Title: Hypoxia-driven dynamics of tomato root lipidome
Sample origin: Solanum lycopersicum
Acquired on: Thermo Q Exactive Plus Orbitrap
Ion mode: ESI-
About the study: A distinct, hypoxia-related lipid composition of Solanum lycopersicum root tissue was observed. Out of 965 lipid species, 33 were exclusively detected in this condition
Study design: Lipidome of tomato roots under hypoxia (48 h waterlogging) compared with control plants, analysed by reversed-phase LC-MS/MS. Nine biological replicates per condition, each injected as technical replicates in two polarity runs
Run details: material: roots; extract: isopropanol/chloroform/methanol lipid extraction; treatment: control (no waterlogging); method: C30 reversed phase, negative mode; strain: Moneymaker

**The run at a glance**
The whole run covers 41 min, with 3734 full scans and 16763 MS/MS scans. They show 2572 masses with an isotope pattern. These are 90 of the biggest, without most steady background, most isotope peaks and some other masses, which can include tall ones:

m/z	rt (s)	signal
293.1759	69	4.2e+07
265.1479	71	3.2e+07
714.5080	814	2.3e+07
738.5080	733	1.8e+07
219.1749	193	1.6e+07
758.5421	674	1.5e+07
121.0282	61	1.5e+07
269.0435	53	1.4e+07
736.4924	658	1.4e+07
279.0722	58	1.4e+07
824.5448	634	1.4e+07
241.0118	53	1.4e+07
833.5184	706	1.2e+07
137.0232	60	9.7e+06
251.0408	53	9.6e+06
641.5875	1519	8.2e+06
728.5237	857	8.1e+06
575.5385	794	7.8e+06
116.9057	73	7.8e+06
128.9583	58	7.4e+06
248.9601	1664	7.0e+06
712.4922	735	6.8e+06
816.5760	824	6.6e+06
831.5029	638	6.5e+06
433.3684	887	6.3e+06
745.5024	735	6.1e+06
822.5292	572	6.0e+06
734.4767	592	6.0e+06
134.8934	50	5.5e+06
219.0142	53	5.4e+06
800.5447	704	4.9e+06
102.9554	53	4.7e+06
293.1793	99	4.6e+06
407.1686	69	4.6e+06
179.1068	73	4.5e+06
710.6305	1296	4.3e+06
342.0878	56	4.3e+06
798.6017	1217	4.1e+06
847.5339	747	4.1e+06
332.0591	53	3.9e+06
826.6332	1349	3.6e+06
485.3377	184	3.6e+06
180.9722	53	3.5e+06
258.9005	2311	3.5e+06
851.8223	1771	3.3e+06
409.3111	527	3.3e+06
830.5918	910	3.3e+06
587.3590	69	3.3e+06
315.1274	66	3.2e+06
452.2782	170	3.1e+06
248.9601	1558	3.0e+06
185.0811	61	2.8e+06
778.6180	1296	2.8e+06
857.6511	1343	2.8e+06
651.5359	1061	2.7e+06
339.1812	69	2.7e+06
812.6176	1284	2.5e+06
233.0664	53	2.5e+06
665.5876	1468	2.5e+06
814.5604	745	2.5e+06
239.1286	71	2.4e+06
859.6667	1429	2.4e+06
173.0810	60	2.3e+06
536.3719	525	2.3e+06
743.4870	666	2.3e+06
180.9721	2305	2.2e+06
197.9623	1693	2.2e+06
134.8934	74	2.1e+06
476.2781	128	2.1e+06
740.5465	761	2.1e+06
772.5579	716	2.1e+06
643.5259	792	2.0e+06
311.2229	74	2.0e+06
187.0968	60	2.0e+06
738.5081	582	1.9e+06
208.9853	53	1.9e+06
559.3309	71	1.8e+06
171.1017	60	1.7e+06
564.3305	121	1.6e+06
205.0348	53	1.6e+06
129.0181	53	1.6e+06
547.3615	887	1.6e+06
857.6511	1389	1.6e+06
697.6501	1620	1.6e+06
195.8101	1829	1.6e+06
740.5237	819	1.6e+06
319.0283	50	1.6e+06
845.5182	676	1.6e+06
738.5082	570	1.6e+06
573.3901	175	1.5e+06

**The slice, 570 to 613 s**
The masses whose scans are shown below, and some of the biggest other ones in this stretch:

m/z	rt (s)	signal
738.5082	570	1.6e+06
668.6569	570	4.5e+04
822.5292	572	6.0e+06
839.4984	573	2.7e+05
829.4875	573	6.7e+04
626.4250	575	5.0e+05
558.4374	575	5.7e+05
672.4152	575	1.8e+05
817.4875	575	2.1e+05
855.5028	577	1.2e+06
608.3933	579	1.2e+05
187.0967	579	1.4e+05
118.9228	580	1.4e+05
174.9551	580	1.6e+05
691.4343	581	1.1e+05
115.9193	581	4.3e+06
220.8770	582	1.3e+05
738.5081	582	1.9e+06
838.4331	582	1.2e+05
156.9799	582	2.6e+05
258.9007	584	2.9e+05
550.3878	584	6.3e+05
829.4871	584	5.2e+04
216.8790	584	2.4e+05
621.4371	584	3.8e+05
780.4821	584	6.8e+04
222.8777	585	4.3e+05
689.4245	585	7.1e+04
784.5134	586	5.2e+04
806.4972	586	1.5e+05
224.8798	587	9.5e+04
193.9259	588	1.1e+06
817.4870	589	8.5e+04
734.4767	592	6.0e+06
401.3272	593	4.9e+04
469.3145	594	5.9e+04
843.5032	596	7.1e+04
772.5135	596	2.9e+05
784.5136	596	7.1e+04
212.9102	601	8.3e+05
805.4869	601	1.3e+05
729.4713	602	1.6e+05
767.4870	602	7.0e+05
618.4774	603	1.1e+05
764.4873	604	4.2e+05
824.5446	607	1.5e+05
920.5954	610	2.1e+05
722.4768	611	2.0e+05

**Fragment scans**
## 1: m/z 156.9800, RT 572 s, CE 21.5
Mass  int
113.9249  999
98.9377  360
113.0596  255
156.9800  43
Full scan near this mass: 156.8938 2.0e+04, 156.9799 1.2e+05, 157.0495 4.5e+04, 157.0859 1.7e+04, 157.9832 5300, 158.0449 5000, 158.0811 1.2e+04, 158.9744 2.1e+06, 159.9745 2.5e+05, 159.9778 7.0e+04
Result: Likely inorganic or metal-containing ion. Estimated probability 0.80.

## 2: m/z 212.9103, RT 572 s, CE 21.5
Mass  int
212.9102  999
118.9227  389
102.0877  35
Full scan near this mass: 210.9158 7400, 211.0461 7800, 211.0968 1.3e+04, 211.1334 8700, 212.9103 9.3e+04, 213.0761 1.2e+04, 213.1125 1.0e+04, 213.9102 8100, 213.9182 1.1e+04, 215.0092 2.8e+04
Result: Likely inorganic or metal-containing ion. A better scan would help confirm this. Estimated probability 0.78.

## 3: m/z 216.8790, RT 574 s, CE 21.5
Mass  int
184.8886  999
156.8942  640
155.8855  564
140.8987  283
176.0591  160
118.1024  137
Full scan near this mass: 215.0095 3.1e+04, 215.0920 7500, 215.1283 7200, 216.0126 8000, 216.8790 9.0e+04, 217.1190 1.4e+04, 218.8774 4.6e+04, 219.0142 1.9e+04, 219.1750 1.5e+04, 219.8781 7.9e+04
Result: Likely inorganic or metal-containing ion. Estimated probability 0.80.

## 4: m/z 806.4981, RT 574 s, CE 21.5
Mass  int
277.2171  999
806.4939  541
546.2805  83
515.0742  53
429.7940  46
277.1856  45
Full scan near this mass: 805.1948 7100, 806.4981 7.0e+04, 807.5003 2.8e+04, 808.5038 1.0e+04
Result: Likely the lipid PS 38:6 (C44H74NO10P, [M-H]-). Estimated probability 0.82.

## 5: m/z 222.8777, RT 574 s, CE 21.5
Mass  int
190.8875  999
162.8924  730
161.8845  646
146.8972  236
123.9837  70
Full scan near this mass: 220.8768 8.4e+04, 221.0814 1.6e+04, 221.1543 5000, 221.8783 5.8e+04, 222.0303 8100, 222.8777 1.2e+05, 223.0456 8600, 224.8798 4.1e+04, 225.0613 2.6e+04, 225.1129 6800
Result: Likely inorganic or metal-containing ion. Estimated probability 0.80.

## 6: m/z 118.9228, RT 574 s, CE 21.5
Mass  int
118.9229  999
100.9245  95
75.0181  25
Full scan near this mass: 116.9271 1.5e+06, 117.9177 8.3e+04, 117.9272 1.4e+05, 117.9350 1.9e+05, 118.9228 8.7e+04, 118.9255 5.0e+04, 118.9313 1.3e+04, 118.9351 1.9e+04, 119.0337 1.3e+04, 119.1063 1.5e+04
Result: Likely inorganic or metal-containing ion. A better scan would help confirm this. Estimated probability 0.78. The spectrum may be mixed.

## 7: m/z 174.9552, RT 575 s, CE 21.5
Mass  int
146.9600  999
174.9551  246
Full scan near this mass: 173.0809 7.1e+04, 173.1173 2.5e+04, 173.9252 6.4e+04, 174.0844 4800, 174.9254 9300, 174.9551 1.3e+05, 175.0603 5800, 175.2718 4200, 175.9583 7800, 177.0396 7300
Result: Likely inorganic or metal-containing ion. Estimated probability 0.65.

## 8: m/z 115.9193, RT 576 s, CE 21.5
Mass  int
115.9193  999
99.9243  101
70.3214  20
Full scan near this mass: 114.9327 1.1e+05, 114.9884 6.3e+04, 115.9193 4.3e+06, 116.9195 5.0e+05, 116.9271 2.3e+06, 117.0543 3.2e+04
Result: Likely inorganic or metal-containing ion. A better scan would help confirm this. Estimated probability 0.78.

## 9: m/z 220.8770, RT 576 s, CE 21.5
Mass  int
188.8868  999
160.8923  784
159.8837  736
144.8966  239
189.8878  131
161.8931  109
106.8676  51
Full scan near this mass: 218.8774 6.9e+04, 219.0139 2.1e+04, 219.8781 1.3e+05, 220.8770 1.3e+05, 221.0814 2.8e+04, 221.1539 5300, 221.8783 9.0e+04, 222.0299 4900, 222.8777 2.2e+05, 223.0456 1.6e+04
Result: Likely inorganic or metal-containing ion. Estimated probability 0.80.

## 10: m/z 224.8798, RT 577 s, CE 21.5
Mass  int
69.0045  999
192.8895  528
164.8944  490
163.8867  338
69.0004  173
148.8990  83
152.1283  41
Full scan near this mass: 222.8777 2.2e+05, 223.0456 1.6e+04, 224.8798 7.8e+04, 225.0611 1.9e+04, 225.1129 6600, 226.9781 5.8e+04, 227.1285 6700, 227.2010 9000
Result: Likely inorganic or metal-containing ion. Estimated probability 0.80.

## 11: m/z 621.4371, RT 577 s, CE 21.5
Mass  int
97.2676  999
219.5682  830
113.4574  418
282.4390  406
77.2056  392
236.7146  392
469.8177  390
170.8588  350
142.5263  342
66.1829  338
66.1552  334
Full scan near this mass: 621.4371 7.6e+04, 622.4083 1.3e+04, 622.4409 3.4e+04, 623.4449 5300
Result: Composition C36H61O8-; not identified further. A better scan would help confirm this. Much of the strong signal is not assigned to this ion.

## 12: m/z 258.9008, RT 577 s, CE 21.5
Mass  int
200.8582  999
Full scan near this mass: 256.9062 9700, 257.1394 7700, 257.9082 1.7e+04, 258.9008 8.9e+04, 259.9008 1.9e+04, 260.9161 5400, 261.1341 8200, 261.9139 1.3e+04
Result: Likely inorganic or metal-containing ion. Estimated probability 0.65.

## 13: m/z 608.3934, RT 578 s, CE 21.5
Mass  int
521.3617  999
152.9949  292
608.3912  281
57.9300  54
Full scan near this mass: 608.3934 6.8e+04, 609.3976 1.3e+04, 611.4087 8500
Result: Assigned ions: 521.3617 C27H54O7P-, 152.9949 C3H6O5P-. Likely the lipid PS O-24:0 (C30H60NO9P, [M-H]-). Estimated probability 0.85.

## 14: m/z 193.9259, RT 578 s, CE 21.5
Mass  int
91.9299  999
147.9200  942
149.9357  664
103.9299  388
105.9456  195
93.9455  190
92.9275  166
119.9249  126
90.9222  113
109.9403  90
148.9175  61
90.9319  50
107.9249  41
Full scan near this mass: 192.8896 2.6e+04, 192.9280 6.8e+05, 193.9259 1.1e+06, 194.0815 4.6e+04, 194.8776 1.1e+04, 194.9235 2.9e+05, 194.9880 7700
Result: Likely inorganic or metal-containing ion. Estimated probability 0.80.

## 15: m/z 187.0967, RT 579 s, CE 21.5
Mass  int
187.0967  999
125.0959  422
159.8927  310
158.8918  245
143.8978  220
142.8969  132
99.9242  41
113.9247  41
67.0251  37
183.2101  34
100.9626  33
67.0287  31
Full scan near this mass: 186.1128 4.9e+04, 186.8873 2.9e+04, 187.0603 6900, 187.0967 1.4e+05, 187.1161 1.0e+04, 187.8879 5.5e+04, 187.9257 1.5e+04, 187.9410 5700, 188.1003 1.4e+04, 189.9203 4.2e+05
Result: Likely inorganic or metal-containing ion. A better scan would help confirm this. Estimated probability 0.78.

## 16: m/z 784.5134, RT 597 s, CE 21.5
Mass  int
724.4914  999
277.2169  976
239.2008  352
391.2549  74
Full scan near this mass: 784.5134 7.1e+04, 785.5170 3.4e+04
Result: Assigned product ions: 724.4914 C40H71NO8P-, 277.2169 C18H29O2-, 239.2008 C15H27O2-. Composition C42H75NO10P-; not identified further. Estimated probability 1.00. Likely class: Glycerophospholipids.

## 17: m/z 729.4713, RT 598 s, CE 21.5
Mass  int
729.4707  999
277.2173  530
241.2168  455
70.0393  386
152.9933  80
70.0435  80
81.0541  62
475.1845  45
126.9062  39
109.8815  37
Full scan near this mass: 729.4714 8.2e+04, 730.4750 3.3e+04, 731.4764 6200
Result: Fragments: 277.2173 C18H29O2-, 241.2168 C15H29O2-. Ion formula probably C39H70O10P-.

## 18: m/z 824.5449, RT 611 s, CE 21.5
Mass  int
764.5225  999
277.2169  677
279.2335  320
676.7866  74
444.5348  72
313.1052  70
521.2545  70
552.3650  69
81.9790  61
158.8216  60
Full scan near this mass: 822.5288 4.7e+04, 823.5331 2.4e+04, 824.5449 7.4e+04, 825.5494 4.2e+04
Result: Fragments: 764.5225 C43H75NO8P-, 277.2169 C18H29O2-. phosphatidylcholine; PC 18:2_18:3; C44H78NO8P; [M+HCOO]-.

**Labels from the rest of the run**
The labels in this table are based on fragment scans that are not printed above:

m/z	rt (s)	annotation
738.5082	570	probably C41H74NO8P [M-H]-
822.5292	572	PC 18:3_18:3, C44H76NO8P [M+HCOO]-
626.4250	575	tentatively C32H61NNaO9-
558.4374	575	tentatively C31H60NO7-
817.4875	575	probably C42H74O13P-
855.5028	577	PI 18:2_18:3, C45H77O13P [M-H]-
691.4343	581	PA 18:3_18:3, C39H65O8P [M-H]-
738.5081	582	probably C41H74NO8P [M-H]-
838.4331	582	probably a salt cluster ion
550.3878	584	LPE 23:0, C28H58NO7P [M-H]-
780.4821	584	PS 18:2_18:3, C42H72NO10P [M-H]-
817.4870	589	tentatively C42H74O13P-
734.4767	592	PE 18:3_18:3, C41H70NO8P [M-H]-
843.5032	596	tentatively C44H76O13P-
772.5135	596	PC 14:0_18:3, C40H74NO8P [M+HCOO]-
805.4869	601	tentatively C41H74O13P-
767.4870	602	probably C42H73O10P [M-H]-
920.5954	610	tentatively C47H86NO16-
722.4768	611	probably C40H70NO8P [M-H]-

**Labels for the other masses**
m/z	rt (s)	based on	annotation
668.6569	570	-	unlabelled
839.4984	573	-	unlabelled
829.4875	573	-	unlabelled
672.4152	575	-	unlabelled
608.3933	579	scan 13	likely PS O-24:0, C30H60NO9P [M-H]-
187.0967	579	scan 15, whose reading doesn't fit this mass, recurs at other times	unlabelled (perhaps background, or a peak's tail)
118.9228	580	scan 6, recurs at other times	probably an inorganic or metal-containing ion (perhaps background, or a peak's tail)
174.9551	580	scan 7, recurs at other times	probably an inorganic or metal-containing ion (perhaps background, or a peak's tail)
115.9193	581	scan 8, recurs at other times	probably an inorganic or metal-containing ion (perhaps background, or a peak's tail)
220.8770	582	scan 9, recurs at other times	probably an inorganic or metal-containing ion (perhaps background, or a peak's tail)
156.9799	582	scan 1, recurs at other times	probably an inorganic or metal-containing ion (perhaps background, or a peak's tail)
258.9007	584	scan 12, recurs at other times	probably an inorganic or metal-containing ion (perhaps background, or a peak's tail)
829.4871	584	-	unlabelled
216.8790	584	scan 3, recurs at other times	probably an inorganic or metal-containing ion (perhaps background, or a peak's tail)
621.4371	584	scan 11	probably C36H61O8- (the spectrum may be mixed)
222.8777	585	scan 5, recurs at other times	probably an inorganic or metal-containing ion (perhaps background, or a peak's tail)
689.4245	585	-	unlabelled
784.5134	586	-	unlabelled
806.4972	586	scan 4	likely PS 38:6, C44H74NO10P [M-H]-
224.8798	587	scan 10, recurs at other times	probably an inorganic or metal-containing ion (perhaps background, or a peak's tail)
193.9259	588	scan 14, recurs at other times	probably an inorganic or metal-containing ion (perhaps background, or a peak's tail)
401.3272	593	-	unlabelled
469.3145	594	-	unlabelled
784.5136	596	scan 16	C42H75NO10P-
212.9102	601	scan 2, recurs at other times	probably an inorganic or metal-containing ion (perhaps background, or a peak's tail)
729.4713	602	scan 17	tentatively C39H70O10P-
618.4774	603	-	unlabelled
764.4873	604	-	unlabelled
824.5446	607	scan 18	PC 18:2_18:3, C44H78NO8P [M+HCOO]-